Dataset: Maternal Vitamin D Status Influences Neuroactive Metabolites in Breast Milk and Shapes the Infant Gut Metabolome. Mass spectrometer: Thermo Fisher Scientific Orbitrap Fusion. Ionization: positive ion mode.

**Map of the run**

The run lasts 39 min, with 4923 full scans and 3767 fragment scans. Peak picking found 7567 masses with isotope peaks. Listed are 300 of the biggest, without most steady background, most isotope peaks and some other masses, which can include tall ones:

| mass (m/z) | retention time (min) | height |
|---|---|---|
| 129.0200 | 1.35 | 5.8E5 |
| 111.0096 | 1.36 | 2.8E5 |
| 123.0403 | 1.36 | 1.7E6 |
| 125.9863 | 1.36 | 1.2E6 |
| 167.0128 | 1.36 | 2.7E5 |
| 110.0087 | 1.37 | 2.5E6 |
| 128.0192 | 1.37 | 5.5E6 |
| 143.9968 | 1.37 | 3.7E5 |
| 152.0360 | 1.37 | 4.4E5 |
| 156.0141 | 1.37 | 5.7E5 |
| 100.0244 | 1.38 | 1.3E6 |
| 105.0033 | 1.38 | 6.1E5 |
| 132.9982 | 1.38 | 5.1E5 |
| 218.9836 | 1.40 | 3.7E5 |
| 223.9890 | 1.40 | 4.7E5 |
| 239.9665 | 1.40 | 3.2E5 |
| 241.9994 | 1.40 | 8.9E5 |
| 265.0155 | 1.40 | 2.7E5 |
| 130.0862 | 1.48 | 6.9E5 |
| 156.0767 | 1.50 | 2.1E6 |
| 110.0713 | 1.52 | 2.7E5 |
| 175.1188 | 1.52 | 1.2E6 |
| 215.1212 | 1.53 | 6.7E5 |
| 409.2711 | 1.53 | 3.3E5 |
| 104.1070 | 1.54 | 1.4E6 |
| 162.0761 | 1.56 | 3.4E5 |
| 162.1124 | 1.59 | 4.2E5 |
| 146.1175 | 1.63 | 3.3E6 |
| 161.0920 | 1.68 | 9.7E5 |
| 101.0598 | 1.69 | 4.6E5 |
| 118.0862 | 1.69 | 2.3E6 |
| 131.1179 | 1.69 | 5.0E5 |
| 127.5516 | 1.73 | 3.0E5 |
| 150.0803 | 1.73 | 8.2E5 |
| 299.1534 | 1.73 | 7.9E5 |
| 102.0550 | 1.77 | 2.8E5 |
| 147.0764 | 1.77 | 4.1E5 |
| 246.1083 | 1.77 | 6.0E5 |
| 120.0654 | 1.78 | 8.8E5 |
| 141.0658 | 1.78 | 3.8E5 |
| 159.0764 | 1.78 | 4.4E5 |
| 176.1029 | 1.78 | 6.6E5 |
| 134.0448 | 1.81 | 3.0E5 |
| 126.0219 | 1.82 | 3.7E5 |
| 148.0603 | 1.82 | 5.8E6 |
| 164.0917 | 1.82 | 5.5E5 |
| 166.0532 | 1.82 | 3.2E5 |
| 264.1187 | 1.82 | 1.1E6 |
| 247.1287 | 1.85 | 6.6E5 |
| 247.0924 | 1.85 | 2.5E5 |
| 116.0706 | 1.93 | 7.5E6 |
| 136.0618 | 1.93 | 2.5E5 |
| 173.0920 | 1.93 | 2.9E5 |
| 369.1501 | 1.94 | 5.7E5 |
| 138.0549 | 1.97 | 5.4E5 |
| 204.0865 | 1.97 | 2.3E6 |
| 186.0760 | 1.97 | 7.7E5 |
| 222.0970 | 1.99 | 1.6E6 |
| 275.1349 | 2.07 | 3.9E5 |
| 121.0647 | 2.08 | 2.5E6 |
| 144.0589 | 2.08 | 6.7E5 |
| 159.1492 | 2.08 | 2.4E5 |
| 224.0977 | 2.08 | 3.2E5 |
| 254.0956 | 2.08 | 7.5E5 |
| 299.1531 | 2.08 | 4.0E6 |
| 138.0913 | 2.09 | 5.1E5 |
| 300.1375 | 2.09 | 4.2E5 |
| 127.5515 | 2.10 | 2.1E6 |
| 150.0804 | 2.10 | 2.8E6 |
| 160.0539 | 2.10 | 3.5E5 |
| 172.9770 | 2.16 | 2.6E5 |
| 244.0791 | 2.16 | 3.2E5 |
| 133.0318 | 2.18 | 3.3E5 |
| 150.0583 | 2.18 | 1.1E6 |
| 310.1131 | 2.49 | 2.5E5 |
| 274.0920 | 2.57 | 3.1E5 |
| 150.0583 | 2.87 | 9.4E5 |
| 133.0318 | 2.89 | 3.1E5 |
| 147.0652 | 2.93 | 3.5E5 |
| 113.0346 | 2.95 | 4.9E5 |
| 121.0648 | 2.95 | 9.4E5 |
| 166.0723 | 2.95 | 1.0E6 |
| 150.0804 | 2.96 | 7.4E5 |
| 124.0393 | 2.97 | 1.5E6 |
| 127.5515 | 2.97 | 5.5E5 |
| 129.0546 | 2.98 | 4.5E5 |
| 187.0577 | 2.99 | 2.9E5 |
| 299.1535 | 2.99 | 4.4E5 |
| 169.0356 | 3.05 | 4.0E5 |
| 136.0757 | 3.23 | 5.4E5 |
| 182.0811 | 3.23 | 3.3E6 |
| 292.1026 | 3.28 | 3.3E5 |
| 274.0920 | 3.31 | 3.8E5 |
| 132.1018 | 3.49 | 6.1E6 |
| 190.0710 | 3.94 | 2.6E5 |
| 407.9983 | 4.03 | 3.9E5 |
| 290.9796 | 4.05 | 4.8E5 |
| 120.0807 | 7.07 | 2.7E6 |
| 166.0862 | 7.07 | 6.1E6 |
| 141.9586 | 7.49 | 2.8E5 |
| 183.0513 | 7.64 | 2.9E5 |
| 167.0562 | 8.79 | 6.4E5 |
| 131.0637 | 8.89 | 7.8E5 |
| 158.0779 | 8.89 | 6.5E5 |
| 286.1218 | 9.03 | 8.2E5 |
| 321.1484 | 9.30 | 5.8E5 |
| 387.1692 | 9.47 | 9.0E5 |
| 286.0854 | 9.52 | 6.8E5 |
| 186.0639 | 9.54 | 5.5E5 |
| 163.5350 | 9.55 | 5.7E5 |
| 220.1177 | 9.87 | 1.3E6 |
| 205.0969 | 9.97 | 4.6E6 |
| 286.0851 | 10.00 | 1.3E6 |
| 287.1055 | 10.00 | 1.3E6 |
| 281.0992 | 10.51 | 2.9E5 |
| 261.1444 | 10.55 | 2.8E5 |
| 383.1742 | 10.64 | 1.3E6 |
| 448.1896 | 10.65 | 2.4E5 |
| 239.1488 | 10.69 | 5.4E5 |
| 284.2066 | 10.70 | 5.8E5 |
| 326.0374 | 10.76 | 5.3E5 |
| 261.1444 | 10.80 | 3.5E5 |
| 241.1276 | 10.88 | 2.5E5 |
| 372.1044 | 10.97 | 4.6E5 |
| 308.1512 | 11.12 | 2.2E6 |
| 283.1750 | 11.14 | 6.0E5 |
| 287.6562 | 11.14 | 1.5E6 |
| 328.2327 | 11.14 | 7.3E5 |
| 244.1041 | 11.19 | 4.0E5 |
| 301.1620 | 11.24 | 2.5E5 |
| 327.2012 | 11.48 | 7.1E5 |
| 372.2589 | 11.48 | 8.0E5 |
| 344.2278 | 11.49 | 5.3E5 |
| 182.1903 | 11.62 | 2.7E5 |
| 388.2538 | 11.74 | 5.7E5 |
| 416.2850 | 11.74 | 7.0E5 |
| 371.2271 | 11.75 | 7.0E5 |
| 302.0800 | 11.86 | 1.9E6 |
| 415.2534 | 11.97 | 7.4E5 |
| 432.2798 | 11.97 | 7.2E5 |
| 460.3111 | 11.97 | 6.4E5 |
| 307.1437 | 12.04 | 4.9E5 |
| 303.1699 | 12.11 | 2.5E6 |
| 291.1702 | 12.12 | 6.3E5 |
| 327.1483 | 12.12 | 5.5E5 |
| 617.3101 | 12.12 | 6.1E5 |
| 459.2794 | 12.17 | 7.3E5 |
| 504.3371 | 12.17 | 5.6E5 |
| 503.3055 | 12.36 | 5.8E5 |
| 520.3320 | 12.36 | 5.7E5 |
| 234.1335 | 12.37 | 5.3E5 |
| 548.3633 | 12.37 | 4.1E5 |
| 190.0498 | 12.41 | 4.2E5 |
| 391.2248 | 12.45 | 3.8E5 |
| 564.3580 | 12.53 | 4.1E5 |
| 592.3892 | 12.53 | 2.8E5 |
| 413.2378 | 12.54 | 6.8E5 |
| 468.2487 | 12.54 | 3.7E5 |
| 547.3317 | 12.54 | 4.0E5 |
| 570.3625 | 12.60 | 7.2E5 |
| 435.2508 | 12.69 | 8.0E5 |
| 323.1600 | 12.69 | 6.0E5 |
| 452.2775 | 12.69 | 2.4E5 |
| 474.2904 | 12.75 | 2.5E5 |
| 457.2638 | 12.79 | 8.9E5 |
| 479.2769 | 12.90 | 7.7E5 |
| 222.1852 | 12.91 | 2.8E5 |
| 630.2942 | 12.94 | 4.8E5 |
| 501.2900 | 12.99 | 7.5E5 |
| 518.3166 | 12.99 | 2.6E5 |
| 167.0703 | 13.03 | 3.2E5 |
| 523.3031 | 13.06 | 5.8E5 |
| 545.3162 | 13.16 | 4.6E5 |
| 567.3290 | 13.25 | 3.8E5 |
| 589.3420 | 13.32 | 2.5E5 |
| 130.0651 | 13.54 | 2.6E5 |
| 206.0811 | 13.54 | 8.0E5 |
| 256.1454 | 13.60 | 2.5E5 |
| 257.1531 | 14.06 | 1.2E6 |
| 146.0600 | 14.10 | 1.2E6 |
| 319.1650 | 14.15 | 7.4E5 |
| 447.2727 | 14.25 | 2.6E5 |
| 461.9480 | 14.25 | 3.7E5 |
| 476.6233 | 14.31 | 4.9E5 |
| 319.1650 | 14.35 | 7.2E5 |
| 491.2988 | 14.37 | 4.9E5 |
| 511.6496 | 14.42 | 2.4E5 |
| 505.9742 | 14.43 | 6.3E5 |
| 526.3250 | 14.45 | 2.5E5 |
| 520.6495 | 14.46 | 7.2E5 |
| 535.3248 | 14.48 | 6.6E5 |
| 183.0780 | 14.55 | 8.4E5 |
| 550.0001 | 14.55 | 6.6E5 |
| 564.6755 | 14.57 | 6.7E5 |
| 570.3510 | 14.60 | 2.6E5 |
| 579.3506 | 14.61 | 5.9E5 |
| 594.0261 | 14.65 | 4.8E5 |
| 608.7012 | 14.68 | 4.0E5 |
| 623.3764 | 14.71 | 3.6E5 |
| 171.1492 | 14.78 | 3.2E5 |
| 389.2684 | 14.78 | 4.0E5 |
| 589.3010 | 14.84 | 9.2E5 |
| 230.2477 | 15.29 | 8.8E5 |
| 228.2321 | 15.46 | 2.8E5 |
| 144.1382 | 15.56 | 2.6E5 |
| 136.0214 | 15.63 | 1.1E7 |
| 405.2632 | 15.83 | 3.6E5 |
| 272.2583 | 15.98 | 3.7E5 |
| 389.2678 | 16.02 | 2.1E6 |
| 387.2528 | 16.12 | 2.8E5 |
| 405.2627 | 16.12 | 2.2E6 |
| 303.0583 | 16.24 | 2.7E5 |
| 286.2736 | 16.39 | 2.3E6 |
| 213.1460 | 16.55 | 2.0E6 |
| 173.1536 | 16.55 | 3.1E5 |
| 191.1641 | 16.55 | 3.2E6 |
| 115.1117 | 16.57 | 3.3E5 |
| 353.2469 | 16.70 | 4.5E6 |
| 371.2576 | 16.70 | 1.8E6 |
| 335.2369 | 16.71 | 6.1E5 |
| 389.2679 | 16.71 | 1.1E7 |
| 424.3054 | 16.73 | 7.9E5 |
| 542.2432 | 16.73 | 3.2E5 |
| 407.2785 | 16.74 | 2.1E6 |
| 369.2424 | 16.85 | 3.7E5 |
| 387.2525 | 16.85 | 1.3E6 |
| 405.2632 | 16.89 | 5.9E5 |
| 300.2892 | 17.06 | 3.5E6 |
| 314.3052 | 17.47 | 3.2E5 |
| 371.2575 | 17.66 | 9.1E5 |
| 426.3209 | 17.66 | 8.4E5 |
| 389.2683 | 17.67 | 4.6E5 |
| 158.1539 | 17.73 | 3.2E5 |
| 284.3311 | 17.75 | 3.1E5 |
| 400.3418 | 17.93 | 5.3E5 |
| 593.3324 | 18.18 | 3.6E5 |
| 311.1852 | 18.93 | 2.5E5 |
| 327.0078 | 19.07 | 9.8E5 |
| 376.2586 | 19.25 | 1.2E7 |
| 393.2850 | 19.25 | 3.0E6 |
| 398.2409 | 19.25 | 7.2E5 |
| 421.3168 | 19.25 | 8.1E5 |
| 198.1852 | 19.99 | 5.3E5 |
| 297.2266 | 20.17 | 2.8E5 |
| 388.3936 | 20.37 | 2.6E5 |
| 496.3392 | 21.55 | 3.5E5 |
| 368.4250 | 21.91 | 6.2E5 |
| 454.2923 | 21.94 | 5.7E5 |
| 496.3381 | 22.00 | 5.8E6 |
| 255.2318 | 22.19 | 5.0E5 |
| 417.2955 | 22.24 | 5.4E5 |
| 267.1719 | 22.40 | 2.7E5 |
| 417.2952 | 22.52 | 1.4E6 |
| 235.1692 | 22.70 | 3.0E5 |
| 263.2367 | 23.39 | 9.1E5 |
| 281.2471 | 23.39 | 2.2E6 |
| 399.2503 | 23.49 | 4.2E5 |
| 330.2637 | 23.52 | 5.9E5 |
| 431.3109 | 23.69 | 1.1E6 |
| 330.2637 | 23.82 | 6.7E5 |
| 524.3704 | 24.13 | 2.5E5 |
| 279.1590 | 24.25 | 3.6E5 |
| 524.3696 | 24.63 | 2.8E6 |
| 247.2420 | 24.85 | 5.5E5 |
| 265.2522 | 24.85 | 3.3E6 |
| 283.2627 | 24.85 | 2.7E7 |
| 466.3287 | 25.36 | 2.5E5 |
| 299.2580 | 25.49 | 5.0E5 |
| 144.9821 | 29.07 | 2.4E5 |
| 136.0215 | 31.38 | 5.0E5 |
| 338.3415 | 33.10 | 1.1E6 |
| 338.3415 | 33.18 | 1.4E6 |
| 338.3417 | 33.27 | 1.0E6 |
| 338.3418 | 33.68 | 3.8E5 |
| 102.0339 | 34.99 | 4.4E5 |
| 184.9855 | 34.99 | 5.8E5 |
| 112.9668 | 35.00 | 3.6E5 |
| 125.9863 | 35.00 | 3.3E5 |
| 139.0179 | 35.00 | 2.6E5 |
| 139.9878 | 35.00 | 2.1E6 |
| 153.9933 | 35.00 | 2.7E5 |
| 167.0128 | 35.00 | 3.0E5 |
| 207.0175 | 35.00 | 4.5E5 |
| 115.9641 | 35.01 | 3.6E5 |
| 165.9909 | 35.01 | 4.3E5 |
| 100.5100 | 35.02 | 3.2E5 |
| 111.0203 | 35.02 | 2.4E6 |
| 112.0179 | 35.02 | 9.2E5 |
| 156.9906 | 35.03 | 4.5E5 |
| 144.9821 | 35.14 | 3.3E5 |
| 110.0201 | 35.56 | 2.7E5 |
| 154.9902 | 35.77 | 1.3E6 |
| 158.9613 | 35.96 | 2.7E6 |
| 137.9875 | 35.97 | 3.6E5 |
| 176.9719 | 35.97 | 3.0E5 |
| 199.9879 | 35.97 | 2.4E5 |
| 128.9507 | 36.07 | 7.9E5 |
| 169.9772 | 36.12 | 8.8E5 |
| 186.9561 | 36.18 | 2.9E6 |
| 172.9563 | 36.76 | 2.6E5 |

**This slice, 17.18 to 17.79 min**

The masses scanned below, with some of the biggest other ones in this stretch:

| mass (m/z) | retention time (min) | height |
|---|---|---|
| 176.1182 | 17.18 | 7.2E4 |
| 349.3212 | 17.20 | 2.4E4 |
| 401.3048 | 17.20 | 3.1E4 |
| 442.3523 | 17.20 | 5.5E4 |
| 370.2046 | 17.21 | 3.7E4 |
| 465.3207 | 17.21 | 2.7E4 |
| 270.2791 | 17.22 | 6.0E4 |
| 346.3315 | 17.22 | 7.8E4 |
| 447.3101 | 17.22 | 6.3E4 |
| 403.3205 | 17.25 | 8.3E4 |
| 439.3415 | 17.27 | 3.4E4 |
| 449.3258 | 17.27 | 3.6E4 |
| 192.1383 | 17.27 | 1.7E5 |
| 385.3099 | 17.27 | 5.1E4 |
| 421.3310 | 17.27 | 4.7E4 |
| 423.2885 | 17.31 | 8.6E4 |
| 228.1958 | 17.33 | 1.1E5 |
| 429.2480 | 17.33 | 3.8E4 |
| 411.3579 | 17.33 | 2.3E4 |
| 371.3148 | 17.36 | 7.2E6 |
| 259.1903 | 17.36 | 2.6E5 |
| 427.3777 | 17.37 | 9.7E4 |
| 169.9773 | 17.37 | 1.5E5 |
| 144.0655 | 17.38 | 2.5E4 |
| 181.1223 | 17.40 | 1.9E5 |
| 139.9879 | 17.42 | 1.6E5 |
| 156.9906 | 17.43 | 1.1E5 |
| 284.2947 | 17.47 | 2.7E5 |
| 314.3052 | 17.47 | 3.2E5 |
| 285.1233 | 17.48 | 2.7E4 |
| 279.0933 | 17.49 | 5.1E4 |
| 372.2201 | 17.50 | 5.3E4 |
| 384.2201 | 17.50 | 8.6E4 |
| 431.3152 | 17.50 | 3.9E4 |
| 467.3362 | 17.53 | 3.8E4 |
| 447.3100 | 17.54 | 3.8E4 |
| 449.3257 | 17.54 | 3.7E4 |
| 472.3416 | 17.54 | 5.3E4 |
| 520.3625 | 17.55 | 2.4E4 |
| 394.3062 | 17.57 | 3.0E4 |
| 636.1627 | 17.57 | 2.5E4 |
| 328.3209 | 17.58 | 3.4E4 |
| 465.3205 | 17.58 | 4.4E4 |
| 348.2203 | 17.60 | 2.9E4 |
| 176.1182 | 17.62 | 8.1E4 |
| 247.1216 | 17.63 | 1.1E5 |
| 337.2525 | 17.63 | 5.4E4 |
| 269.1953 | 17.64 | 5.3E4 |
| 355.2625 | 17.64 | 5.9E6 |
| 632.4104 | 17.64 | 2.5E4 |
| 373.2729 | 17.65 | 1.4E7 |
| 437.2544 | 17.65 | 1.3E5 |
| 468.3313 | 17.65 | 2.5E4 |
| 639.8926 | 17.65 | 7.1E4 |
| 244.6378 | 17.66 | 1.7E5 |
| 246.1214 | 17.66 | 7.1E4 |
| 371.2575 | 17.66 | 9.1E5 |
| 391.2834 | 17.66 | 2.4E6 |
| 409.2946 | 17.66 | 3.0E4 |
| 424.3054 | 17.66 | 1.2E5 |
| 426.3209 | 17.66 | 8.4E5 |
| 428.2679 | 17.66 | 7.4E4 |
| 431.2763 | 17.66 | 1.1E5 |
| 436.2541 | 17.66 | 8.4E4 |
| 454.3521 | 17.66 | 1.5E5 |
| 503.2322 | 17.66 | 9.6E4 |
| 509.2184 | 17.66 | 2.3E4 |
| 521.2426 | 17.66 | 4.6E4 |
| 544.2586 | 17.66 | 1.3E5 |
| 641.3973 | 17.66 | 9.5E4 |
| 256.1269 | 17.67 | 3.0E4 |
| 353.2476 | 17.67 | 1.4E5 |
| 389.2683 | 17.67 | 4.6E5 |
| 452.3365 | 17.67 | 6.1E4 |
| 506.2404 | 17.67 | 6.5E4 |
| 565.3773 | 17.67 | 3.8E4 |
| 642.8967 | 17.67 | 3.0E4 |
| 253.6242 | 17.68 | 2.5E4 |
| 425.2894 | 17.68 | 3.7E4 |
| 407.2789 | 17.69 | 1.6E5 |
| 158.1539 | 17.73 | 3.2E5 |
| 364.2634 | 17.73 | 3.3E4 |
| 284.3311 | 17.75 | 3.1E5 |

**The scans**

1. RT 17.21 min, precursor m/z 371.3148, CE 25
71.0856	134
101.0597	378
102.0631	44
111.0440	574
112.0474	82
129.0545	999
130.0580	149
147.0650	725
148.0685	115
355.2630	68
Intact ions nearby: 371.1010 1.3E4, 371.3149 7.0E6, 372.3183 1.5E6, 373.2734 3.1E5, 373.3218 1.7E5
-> Level 3: C22H42O4 | [M+H]+ | Di(2-ethylhexyl) adipate or isomer | CCCCC(CC)COC(=O)CCCCC(=O)OCC(CC)CCCC.
Assigned peaks: m/z 71.0856 C5H11+; m/z 101.0597 C5H9O2+; m/z 111.0440 C6H7O2+; m/z 129.0545 C6H9O3+; m/z 147.0650 C6H11O4+

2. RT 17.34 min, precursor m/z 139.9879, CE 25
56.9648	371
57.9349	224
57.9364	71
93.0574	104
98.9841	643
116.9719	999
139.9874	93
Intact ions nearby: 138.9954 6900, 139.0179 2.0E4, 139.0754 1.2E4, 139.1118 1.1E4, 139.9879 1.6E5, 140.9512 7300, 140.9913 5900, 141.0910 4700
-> Likely inorganic or metal-containing ion.

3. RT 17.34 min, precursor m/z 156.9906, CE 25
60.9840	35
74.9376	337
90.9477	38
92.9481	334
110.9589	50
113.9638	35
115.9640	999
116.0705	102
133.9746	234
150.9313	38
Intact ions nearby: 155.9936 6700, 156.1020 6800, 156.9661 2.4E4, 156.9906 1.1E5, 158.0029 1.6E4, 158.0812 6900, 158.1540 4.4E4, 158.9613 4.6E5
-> Likely inorganic or metal-containing ion.

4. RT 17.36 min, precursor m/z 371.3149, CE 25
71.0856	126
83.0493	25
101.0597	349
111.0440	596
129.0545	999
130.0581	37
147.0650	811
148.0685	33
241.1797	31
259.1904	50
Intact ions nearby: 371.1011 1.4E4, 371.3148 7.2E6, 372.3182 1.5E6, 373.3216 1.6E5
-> Putatively Di(2-ethylhexyl) adipate (C22H42O4, [M+H]+): C(C)CCC(CC)COC(=O)CCCCC(=O)OCC(CC)CCCC.
Assigned peaks: m/z 71.0856 C5H11+; m/z 83.0493 C5H7O+; m/z 101.0597 C5H9O2+; m/z 111.0440 C6H7O2+; m/z 129.0545 C6H9O3+; m/z 147.0650 C6H11O4+; m/z 241.1797 C14H25O3+ (*C(=O)CCCCC(=O)OCC(CC)CCCC); m/z 259.1904 C14H27O4+ (*OC(=O)CCCCC(=O)OCC(CC)CCCC)

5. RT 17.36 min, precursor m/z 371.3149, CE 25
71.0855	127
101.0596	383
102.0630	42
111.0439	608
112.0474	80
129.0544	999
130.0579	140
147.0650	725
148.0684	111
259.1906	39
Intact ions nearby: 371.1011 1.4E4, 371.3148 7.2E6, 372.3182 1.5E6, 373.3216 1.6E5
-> Neutral formula C22H42O4 ([M+H]+); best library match Di(2-ethylhexyl) adipate, SMILES CCCCC(CC)COC(=O)CCCCC(=O)OCC(CC)CCCC.
Assigned peaks: m/z 71.0855 C5H11+; m/z 101.0596 C5H9O2+; m/z 111.0439 C6H7O2+; m/z 129.0544 C6H9O3+; m/z 147.0650 C6H11O4+; m/z 259.1906 C14H27O4+ (*OC(=O)CCCCC(=O)OCC(CC)CCCC)

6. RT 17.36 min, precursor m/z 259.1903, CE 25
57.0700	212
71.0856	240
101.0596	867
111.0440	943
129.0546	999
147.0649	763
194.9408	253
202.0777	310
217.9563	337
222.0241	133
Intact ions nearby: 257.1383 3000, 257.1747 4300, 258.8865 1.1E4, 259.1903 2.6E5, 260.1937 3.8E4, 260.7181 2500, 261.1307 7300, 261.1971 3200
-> Ion C14H27O4+, likely [M+H]+ of C14H26O4; structure open.
Assigned peaks: m/z 57.0700 C4H9+; m/z 71.0856 C5H11+; m/z 101.0596 C5H9O2+; m/z 111.0440 C6H7O2+; m/z 129.0546 C6H9O3+; m/z 147.0649 C6H11O4+
Ranked candidates for C14H26O4 [M+H]+: Mono(2-ethylhexyl) adipate, CCCCC(CC)COC(=O)CCCCC(=O)O: 11%; Diisobutyl adipate, CC(C)COC(=O)CCCCC(=O)OCC(C)C: 6%; dibutyladipate, CCCCOC(=O)CCCCC(=O)OCCCC: 4%; not listed: 79%

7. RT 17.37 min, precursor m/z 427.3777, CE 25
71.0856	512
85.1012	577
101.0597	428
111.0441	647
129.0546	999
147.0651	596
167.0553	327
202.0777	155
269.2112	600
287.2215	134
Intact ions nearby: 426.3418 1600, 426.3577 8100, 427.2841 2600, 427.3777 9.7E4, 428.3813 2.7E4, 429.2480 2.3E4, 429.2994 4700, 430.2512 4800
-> Ion C26H51O4+, likely [M+H]+ of C26H50O4; structure open. Likely class: Fatty Acyls.
Assigned peaks: m/z 71.0856 C5H11+; m/z 85.1012 C6H13+; m/z 101.0597 C5H9O2+; m/z 111.0441 C6H7O2+; m/z 129.0546 C6H9O3+; m/z 147.0651 C6H11O4+; m/z 269.2112 C16H29O3+; m/z 287.2215 C16H31O4+
Ranked candidates for C26H50O4 [M+H]+: bis(8-methylnonyl) hexanedioate, CC(C)CCCCCCCOC(=O)CCCCC(=O)OCCCCCCCC(C)C: 21%; didecyl hexanedioate, CCCCCCCCCCOC(=O)CCCCC(=O)OCCCCCCCCCC: 5%; CC(C)CCCC(C)CCOC(=O)CCCCC(=O)OCCC(C)CCCC(C)C (in silico): 4%; bis(5-methyl-2-propan-2-ylhexyl) hexanedioate, CC(C)CCC(COC(=O)CCCCC(=O)OCC(CCC(C)C)C(C)C)C(C)C: 4%; bis(2-ethyloctyl) hexanedioate, CCCCCCC(CC)COC(=O)CCCCC(=O)OCC(CC)CCCCCC: 4%; not listed: 62%

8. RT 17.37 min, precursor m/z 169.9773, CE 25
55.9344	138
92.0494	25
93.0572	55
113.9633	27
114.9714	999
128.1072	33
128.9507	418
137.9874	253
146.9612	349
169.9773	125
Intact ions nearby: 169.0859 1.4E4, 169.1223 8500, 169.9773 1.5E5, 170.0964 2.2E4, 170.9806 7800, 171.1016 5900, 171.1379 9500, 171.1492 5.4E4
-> Likely inorganic or metal-containing ion.

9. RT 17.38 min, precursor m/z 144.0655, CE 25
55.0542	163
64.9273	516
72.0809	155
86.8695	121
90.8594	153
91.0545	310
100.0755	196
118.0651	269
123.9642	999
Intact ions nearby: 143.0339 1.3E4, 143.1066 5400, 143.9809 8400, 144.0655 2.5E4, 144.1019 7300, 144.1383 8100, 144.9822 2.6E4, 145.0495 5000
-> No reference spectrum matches. No formula scored well. By mass alone: 100.0755 C5H10NO+, 91.0545 C7H7+, 72.0809 C4H10N+, 55.0542 C4H7+. Commonly read as 91.0545 (benzyl or tropylium), though other structures fit. The spectrum may be mixed.

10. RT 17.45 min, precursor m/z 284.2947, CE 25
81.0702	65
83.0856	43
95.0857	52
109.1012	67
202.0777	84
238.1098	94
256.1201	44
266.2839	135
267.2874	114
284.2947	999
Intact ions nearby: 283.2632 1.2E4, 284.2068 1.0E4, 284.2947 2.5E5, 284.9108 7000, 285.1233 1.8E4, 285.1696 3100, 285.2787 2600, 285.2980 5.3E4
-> Ion formula C18H38NO+; adduct and structure open.

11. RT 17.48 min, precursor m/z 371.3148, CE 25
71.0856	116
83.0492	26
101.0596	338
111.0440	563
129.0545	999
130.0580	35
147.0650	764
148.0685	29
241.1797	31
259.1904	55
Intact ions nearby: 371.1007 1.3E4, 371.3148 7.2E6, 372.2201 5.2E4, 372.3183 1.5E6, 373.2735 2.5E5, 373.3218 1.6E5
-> Level 2: Di(2-ethylhexyl) adipate | C22H42O4 | [M+H]+ | C(CCC)C(CC)COC(=O)CCCCC(=O)OCC(CC)CCCC Regioisomers cannot be ruled out by MS2.
Assigned peaks: m/z 71.0856 C5H11+; m/z 83.0492 C5H7O+; m/z 101.0596 C5H9O2+; m/z 111.0440 C6H7O2+; m/z 129.0545 C6H9O3+; m/z 147.0650 C6H11O4+; m/z 241.1797 C14H25O3+ (*C(=O)CCCCC(=O)OCC(CC)CCCC); m/z 259.1904 C14H27O4+ (*OC(=O)CCCCC(=O)OCC(CC)CCCC)

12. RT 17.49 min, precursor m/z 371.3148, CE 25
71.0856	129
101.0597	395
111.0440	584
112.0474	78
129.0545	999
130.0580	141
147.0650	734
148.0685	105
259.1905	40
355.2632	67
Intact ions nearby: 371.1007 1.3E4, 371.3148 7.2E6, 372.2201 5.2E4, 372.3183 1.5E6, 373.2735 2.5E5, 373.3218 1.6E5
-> C22H42O4, [M+H]+: Di(2-ethylhexyl) adipate or an isomer (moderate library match). CCCCC(CC)COC(=O)CCCCC(=O)OCC(CC)CCCC.
Assigned peaks: m/z 71.0856 C5H11+; m/z 101.0597 C5H9O2+; m/z 111.0440 C6H7O2+; m/z 129.0545 C6H9O3+; m/z 147.0650 C6H11O4+; m/z 259.1905 C14H27O4+

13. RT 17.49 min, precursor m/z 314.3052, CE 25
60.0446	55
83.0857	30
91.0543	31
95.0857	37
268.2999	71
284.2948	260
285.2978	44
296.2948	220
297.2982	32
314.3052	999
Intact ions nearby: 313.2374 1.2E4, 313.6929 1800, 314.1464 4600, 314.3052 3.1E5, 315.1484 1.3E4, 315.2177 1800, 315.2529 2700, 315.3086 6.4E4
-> Ion formula C19H40NO2+; adduct and structure open.
Assigned peaks: m/z 60.0446 C2H6NO+; m/z 83.0857 C6H11+; m/z 91.0543 C7H7+; m/z 95.0857 C7H11+; m/z 268.2999 C18H38N+ (loss of CH2O2); m/z 284.2948 C18H38NO+ (loss of CH2O); m/z 296.2948 C19H38NO+ (loss of H2O); m/z 314.3052 C19H40NO2+ precursor
Ranked candidates for C19H39NO2 [M+H]+: 2-amino-1-hydroxynonadecan-3-one, CCCCCCCCCCCCCCCCC(=O)C(N)CO: 20%; not listed: 80%

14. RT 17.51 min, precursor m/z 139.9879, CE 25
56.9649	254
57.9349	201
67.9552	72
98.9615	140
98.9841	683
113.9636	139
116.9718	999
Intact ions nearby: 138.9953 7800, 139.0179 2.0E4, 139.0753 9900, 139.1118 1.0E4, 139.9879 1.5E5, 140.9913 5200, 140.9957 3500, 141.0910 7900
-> Likely inorganic or metal-containing ion.

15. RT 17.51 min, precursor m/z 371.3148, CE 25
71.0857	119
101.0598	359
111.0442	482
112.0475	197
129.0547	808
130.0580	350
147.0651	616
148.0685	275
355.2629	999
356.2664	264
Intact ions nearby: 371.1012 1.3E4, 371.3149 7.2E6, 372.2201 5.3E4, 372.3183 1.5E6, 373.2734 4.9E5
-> Tentatively Di(2-ethylhexyl) adipate, CCCCC(CC)COC(=O)CCCCC(=O)OCC(CC)CCCC (C22H42O4, [M+H]+).
Assigned peaks: m/z 71.0857 C5H11+; m/z 101.0598 C5H9O2+; m/z 111.0442 C6H7O2+; m/z 129.0547 C6H9O3+; m/z 147.0651 C6H11O4+
Ranked candidates for C22H42O4 [M+H]+: Di(2-ethylhexyl) adipate, CCCCC(CC)COC(=O)CCCCC(=O)OCC(CC)CCCC: 64%; not listed: 36%

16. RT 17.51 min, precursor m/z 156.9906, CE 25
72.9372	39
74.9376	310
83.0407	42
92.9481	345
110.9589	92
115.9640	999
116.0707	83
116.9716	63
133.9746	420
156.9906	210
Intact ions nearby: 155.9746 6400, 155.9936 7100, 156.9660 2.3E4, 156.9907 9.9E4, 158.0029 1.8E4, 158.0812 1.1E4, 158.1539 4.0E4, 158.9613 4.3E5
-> Likely inorganic or metal-containing ion.

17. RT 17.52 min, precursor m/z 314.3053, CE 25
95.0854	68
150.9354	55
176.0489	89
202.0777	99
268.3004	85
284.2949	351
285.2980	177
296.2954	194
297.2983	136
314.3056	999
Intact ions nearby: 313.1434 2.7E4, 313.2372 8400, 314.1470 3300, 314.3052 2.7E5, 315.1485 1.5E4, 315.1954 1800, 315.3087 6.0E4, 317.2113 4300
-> Ion formula C19H40NO2+; adduct and structure open.
Assigned peaks: m/z 95.0854 C7H11+; m/z 268.3004 C18H38N+ (loss of CH2O2); m/z 284.2949 C18H38NO+ (loss of CH2O); m/z 296.2954 C19H38NO+ (loss of H2O); m/z 314.3056 C19H40NO2+ precursor

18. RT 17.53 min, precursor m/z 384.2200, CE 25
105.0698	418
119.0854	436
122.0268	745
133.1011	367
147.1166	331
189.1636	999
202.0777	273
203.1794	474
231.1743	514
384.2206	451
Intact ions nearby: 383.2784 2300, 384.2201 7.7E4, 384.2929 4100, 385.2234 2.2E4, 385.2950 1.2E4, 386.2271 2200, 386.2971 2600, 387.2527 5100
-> Ion formula probably C20H34NO4S+.
Assigned peaks: m/z 105.0698 C8H9+; m/z 119.0854 C9H11+; m/z 122.0268 C3H8NO2S+; m/z 133.1011 C10H13+; m/z 147.1166 C11H15+; m/z 189.1636 C14H21+; m/z 203.1794 C15H23+; m/z 231.1743 C16H23O+; m/z 384.2206 C20H34NO4S+ precursor

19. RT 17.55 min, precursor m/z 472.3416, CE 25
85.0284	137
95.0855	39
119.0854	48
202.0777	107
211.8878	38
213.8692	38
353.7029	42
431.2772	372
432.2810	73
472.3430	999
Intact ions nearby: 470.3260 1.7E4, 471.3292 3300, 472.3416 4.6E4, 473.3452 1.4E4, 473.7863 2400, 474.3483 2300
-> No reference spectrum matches. No formula scored well. By mass alone: 119.0854 C9H11+, 95.0855 C7H11+, 85.0284 C4H5O2+.

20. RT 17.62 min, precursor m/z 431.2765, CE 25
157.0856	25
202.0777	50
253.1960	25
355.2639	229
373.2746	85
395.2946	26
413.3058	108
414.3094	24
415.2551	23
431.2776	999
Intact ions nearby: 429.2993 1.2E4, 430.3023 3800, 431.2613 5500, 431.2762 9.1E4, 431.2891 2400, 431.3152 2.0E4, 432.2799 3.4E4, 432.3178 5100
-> Likely cholic acid, CC(CCC(=O)O)C1CCC2C3C(O)CC4CC(O)CCC4(C)C3CC(O)C12C or a close isomer (C24H40O5, [M+Na]+). Likely class: Steroids and steroid derivatives.
Assigned peaks: m/z 157.0856 C8H13O3+; m/z 355.2639 C24H35O2+; m/z 373.2746 C24H37O3+; m/z 431.2776 C24H40NaO5+ precursor
Ranked candidates for C24H40O5 [M+Na]+: cholic acid, CC(CCC(=O)O)C1CCC2C3C(O)CC4CC(O)CCC4(C)C3CC(O)C12C: 23%; 3alpha,11beta,12beta-Trihydroxy-5beta-cholan-24-oic Acid, CC(CCC(=O)O)C1CCC2C3CCC4CC(O)CCC4(C)C3C(O)C(O)C12C: 9%; 1,3,12-Trihydroxycholan-24-oic acid, CC(CCC(=O)O)C1CCC2C3CCC4CC(O)CC(O)C4(C)C3CC(O)C12C: 7%; 3alpha,12alpha,15alpha-Trihydroxy-5beta-cholan-24-oic Acid, CC(CCC(=O)O)C1CC(O)C2C3CCC4CC(O)CCC4(C)C3CC(O)C12C: 6%; avicholic acid, CC(CCC(=O)O)C1C(O)CC2C3C(O)CC4CC(O)CCC4(C)C3CCC21C: 5%; not listed: 50%

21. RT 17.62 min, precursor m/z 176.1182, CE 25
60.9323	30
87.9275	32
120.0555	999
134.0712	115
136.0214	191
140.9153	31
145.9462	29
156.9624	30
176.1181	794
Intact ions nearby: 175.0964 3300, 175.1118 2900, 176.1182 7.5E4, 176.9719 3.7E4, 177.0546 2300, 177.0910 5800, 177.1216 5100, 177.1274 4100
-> Ion formula C10H14N3+; adduct and structure open.
Assigned peaks: m/z 120.0555 C6H6N3+ (loss of C4H8); m/z 134.0712 C7H8N3+ (loss of C3H6); m/z 176.1181 C10H14N3+ precursor

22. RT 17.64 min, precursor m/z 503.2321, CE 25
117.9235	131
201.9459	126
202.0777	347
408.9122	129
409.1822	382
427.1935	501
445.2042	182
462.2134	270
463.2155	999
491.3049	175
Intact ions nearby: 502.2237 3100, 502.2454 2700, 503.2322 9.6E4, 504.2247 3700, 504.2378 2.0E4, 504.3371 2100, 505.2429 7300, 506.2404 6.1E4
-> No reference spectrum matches. Tentative formulas, best first: C33H31N2O3+, score 0.14.

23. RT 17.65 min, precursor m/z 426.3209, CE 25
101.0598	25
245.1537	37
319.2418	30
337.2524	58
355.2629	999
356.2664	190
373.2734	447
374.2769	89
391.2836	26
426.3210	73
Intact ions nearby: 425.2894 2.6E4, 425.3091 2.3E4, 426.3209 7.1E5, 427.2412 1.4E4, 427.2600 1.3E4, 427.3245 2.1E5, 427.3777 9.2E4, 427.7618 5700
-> Appears at about the same time as scan 20, and together they fit one molecule, C24H40O5, as [M+Na]+ there and [M+NH4]+ here. [M+NH4]+, C24H40O5, C(=O)(O)CCC(C)C1CCC2C3C(O)CC4CC(O)CCC4(C)C3CC(O)C12C, cholic acid [level 2].
Assigned peaks: m/z 337.2524 C24H33O+; m/z 355.2629 C24H35O2+; m/z 373.2734 C24H37O3+ (loss of 2 H2O + NH3); m/z 391.2836 C24H39O4+ (loss of H2O + NH3); m/z 426.3210 C24H44NO5+ precursor

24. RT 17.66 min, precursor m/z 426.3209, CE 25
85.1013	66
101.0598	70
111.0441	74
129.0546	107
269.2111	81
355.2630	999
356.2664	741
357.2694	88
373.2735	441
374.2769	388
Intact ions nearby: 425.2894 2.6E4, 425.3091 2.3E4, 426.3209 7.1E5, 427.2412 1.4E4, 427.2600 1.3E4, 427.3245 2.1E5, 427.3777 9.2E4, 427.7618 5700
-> Comes out with scan 20, and the two masses fit one molecule, C24H40O5, as [M+Na]+ there and [M+NH4]+ here. [M+NH4]+ of C24H40O5: cholic acid, CC(CCC(=O)O)C1CCC2C3C(O)CC4CC(O)CCC4(C)C3CC(O)C12C, or an isomer much like it.
Assigned peaks: m/z 85.1013 C6H13+; m/z 101.0598 C5H9O2+; m/z 111.0441 C6H7O2+; m/z 129.0546 C6H9O3+; m/z 269.2111 C16H29O3+; m/z 355.2630 C24H35O2+; m/z 373.2735 C24H37O3+ (loss of 2 H2O + NH3)
Ranked candidates for C24H40O5 [M+NH4]+: cholic acid, CC(CCC(=O)O)C1CCC2C3C(O)CC4CC(O)CCC4(C)C3CC(O)C12C: 44%; Muricholic acid, CC(CCC(=O)O)C1CCC2C3C(O)C(O)C4CC(O)CCC4(C)C3CCC12C: 10%; CC(CCC(=O)O)C1C(O)CC2C3C(O)CC4CCCCC4(C)C3CC(O)C21C: 7%; CC(CCC(=O)O)C1CC(O)C2C3CCC4CC(O)CCC4(C)C3C(O)CC12C: 5%; 1,3,12-Trihydroxycholan-24-oic acid, CC(CCC(=O)O)C1CCC2C3CCC4CC(O)CC(O)C4(C)C3CC(O)C12C: 4%; not listed: 30%

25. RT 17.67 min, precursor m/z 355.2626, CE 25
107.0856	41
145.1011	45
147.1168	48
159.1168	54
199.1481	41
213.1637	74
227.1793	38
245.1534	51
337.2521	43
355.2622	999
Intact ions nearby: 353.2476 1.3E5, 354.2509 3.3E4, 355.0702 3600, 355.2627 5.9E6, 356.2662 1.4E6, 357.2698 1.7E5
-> Ion formula C24H35O2+; adduct and structure open.
Assigned peaks: m/z 107.0856 C8H11+; m/z 145.1011 C11H13+; m/z 147.1168 C11H15+; m/z 159.1168 C12H15+; m/z 199.1481 C15H19+; m/z 213.1637 C16H21+; m/z 227.1793 C17H23+; m/z 245.1534 C16H21O2+; m/z 337.2521 C24H33O+ (loss of H2O); m/z 355.2622 C24H35O2+ precursor

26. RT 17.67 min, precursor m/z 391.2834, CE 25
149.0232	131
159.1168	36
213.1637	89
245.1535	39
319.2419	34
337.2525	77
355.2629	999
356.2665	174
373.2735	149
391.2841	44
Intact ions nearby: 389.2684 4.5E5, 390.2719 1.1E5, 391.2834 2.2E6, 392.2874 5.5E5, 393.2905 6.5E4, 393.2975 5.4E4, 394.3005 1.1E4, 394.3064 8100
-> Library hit: cholic acid; C24H40O5; [M+H-H2O]+; CC(CCC(=O)O)C1CCC2C3C(O)CC4CC(O)CCC4(C)C3CC(O)C12C. Regioisomers cannot be ruled out by MS2.
Assigned peaks: m/z 149.0232 C8H5O3+; m/z 159.1168 C12H15+; m/z 213.1637 C16H21+; m/z 245.1535 C16H21O2+; m/z 319.2419 C24H31+; m/z 337.2525 C24H33O+ (loss of 3 H2O); m/z 355.2629 C24H35O2+ (loss of 2 H2O); m/z 373.2735 C24H37O3+ (loss of H2O); m/z 391.2841 C24H39O4+ precursor

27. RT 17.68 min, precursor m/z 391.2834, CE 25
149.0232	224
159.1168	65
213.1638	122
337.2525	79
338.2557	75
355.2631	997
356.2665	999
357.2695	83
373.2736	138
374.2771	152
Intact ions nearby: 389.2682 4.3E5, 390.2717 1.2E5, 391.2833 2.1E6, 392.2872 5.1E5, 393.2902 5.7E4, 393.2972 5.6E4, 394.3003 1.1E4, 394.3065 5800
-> Ion formula C24H39O4+; adduct and structure open.
Assigned peaks: m/z 149.0232 C8H5O3+; m/z 159.1168 C12H15+; m/z 213.1638 C16H21+; m/z 337.2525 C24H33O+ (loss of 3 H2O); m/z 355.2631 C24H35O2+ (loss of 2 H2O); m/z 373.2736 C24H37O3+ (loss of H2O)

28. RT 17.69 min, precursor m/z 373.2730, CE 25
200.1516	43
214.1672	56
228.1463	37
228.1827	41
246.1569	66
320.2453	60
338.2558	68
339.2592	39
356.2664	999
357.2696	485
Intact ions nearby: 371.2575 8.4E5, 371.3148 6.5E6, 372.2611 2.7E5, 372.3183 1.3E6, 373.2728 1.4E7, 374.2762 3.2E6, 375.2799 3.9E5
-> Comes out with scan 26, and the two masses fit one molecule, C24H40O5, as [M+H-H2O]+ there and [M+H-2H2O]+ here. The ion is then C24H37O3+.

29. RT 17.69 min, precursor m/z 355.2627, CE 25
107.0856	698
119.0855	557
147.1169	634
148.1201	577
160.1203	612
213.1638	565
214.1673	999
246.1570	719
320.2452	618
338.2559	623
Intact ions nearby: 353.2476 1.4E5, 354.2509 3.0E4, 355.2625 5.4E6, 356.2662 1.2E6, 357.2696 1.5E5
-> Ion formula probably C24H35O2+. Some main peaks are unassigned, so the spectrum may be mixed.

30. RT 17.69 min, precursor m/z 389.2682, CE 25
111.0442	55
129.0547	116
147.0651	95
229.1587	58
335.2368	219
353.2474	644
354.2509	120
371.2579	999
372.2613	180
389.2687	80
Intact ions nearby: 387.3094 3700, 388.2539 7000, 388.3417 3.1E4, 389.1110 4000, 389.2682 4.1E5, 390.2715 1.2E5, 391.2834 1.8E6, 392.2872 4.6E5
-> Ion formula C24H37O4+; adduct and structure open.
Assigned peaks: m/z 111.0442 C6H7O2+; m/z 129.0547 C6H9O3+; m/z 147.0651 C6H11O4+; m/z 229.1587 C16H21O+; m/z 335.2368 C24H31O+ (loss of 3 H2O); m/z 353.2474 C24H33O2+ (loss of 2 H2O); m/z 371.2579 C24H35O3+ (loss of H2O); m/z 389.2687 C24H37O4+ precursor

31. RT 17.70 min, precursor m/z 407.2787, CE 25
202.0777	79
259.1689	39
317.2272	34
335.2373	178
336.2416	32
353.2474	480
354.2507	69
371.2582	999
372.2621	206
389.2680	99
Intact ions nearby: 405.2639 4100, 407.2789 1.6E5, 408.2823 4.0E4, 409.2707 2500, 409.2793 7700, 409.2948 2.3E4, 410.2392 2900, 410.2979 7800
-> Likely 3-alpha-7-beta-12-keto, CC(CCC(=O)O)C1CCC2C3C(O)CC4CC(O)CCC4(C)C3CC(=O)C12C or a close isomer (C24H38O5, [M+H]+).
Assigned peaks: m/z 335.2373 C24H31O+; m/z 353.2474 C24H33O2+ (loss of 3 H2O); m/z 371.2582 C24H35O3+ (loss of 2 H2O); m/z 389.2680 C24H37O4+ (loss of H2O)
Ranked candidates for C24H38O5 [M+H]+: 3-alpha-7-beta-12-keto, CC(CCC(=O)O)C1CCC2C3C(O)CC4CC(O)CCC4(C)C3CC(=O)C12C: 30%; 3alpha,12beta-Dihydroxy-11-oxo-5beta-cholan-24-oic Acid, CC(CCC(=O)O)C1CCC2C3CCC4CC(O)CCC4(C)C3C(=O)C(O)C12C: 4%; 3alpha,9alpha-Dihydroxy-11-oxo-5beta-cholan-24-oic Acid, CC(CCC(=O)O)C1CCC2C3CCC4CC(O)CCC4(C)C3(O)C(=O)CC12C: 3%; CC(CCC(=O)O)C1CCC2C3C(O)C(=O)C4CC(O)CCC4(C)C3CCC12C: 3%; not listed: 60%

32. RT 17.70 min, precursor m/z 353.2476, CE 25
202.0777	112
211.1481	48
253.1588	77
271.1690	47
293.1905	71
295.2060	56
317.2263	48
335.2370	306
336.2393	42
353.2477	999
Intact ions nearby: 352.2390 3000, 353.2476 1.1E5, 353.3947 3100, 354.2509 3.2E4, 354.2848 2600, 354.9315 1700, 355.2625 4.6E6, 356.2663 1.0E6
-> Appears at about the same time as scan 31, which has this ion among its fragments, so it may be a piece broken off in the ion source. Going by this scan only: Ion formula probably C24H33O2+.
Assigned peaks: m/z 211.1481 C16H19+; m/z 253.1588 C18H21O+; m/z 271.1690 C18H23O2+ (loss of C6H10); m/z 293.1905 C21H25O+ (loss of C3H8O); m/z 295.2060 C21H27O+ (loss of C3H6O); m/z 317.2263 C24H29+ (loss of 2 H2O); m/z 335.2370 C24H31O+ (loss of H2O); m/z 353.2477 C24H33O2+ precursor

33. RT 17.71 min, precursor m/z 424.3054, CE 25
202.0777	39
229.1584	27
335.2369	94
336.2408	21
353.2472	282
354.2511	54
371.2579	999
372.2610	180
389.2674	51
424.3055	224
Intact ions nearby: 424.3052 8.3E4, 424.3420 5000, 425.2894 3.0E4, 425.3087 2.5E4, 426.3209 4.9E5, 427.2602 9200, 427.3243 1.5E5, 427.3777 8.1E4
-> Comes out with scan 31, and together they fit one molecule, C24H38O5, as [M+H]+ there and [M+NH4]+ here. Going by this scan only: Tentatively 7-Ketodeoxycholic acid, CC(CCC(=O)O)C1CCC2C3C(=O)CC4CC(O)CCC4(C)C3CC(O)C12C (C24H38O5, [M+NH4]+).
Assigned peaks: m/z 335.2369 C24H31O+; m/z 353.2472 C24H33O2+; m/z 371.2579 C24H35O3+ (loss of 2 H2O + NH3); m/z 389.2674 C24H37O4+ (loss of H2O + NH3); m/z 424.3055 C24H42NO5+ precursor
Ranked candidates for C24H38O5 [M+NH4]+: 7-Ketodeoxycholic acid, CC(CCC(=O)O)C1CCC2C3C(=O)CC4CC(O)CCC4(C)C3CC(O)C12C: 55%; CC(CCC(=O)O)C1CCC2C3C(O)CC4CC(O)CCC4(C)C3C(=O)CC12C: 4%; not listed: 41%

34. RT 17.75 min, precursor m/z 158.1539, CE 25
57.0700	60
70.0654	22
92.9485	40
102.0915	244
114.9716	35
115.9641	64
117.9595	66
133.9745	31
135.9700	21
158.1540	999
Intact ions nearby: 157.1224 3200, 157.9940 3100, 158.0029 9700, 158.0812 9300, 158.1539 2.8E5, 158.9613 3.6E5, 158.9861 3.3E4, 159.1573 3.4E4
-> Ion C9H20NO+, likely [M+H]+ of C9H19NO; structure open.
Assigned peaks: m/z 57.0700 C4H9+; m/z 70.0654 C4H8N+ (loss of C5H12O); m/z 102.0915 C5H12NO+ (loss of C4H8); m/z 158.1540 C9H20NO+ precursor

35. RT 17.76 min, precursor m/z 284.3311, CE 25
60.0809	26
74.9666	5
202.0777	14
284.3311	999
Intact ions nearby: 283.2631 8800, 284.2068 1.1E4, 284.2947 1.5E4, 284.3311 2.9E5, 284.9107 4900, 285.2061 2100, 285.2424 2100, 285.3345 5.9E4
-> Ion formula C19H42N+; adduct and structure open.
Assigned peaks: m/z 60.0809 C3H10N+; m/z 284.3311 C19H42N+ precursor

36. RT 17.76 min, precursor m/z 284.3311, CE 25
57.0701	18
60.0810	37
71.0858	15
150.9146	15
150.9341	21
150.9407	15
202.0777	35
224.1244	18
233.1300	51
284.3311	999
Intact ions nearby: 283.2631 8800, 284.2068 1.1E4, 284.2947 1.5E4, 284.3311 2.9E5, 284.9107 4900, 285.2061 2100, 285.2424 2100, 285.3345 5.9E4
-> Ion formula C19H42N+; adduct and structure open. This scan alone may not settle the call.

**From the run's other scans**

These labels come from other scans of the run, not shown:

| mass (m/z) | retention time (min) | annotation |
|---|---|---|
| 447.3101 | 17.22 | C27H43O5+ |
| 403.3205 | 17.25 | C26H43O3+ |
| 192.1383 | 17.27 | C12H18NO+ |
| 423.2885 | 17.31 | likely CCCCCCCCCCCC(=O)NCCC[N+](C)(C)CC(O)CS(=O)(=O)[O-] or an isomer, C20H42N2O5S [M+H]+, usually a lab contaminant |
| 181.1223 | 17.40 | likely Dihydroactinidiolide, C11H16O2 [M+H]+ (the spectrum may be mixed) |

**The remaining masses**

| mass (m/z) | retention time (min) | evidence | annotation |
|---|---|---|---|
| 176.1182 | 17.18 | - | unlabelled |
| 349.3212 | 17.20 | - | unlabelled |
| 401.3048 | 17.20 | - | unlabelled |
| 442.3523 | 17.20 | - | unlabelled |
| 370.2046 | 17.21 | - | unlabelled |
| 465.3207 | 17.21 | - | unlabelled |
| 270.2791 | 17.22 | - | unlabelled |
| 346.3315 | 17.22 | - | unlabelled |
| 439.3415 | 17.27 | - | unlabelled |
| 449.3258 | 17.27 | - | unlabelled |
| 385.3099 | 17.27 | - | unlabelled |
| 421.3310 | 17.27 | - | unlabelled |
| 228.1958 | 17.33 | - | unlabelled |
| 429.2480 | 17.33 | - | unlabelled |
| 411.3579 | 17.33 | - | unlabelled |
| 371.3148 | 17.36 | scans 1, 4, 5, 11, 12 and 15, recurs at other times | putatively Di(2-ethylhexyl) adipate, C22H42O4 [M+H]+, usually a lab contaminant (perhaps background, or a peak's tail) |
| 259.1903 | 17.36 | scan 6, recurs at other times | probably C14H26O4 [M+H]+ (perhaps background, or a peak's tail) |
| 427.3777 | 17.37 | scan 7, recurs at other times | probably C26H50O4 [M+H]+ (perhaps background, or a peak's tail) |
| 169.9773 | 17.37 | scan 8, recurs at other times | probably an inorganic or metal-containing ion (perhaps background, or a peak's tail) |
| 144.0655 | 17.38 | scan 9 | unlabelled |
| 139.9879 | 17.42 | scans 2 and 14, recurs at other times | probably an inorganic or metal-containing ion (perhaps background, or a peak's tail) |
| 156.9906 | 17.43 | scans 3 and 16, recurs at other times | probably an inorganic or metal-containing ion (perhaps background, or a peak's tail) |
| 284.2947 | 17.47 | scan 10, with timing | C18H38NO+, probably an in-source fragment of the molecule that gives 314.3052 (C19H40NO2+) |
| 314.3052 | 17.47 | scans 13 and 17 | C19H40NO2+ |
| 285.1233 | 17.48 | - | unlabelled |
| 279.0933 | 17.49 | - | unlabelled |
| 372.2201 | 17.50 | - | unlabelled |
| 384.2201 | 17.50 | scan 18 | tentatively C20H34NO4S+ |
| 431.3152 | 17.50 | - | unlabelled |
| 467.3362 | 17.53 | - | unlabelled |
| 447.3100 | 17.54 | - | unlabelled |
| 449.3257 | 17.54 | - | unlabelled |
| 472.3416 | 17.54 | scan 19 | unlabelled |
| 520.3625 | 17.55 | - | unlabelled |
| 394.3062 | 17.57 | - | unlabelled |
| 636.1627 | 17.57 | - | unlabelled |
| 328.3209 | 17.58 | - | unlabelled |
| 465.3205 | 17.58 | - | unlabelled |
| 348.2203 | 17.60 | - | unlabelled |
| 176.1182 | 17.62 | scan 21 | C10H14N3+ |
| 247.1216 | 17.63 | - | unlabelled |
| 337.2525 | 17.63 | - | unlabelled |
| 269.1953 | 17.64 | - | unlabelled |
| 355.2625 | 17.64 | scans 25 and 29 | C24H35O2+ |
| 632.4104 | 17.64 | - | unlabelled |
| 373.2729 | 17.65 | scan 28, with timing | probably [M+H-2H2O]+ of the molecule that gives 426.3209 (putatively cholic acid) |
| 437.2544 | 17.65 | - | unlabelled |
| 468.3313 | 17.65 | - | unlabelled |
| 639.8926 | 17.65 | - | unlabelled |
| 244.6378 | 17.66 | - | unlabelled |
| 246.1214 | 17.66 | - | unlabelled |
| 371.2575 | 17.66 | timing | probably [M+H-2H2O]+ of the molecule that gives 407.2789 (likely 3-alpha-7-beta-12-keto or an isomer) |
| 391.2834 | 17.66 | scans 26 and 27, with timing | probably [M+H-H2O]+ of the molecule that gives 426.3209 (putatively cholic acid) |
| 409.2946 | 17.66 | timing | probably [M+H]+ of the molecule that gives 426.3209 (putatively cholic acid) |
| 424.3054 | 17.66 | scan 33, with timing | tentatively 7-Ketodeoxycholic acid, C24H38O5 [M+NH4]+, though it may just be [M+NH4]+ of the molecule that gives 407.2789 (likely 3-alpha-7-beta-12-keto or an isomer) |
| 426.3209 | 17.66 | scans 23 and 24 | putatively cholic acid, C24H40O5 [M+NH4]+ |
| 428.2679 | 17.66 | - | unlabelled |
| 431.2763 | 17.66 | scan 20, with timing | probably [M+Na]+ of the molecule that gives 426.3209 (putatively cholic acid) |
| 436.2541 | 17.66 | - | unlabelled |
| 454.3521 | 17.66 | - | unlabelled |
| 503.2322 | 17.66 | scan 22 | unlabelled |
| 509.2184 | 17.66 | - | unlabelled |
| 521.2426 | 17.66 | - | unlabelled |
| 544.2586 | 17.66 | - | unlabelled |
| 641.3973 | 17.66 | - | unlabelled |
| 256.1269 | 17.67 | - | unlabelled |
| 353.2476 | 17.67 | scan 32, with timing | C24H33O2+, probably an in-source fragment of the molecule that gives 407.2789 (likely 3-alpha-7-beta-12-keto or an isomer) |
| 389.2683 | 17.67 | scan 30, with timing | probably [M+H-H2O]+ of the molecule that gives 407.2789 (likely 3-alpha-7-beta-12-keto or an isomer) |
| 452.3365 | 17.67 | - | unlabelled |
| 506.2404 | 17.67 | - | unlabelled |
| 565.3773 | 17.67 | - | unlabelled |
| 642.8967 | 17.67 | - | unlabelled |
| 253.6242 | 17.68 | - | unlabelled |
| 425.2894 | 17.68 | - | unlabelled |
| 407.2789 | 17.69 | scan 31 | likely 3-alpha-7-beta-12-keto or an isomer, C24H38O5 [M+H]+ |
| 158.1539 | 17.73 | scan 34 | probably C9H19NO [M+H]+ |
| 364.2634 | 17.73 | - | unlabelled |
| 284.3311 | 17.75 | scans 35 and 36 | C19H42N+ |

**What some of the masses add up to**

- At 17.66 min, 5 masses probably come from one molecule, putatively cholic acid (C24H40O5): 426.3209 [M+NH4]+, 409.2946 [M+H]+, 431.2763 [M+Na]+, 391.2834 [M+H-H2O]+ and 373.2729 [M+H-2H2O]+.
- At 17.69 min, 4 masses probably come from one molecule, likely 3-alpha-7-beta-12-keto or an isomer (C24H38O5): 407.2789 [M+H]+, 389.2683 [M+H-H2O]+, 371.2575 [M+H-2H2O]+ and 353.2476 fragment.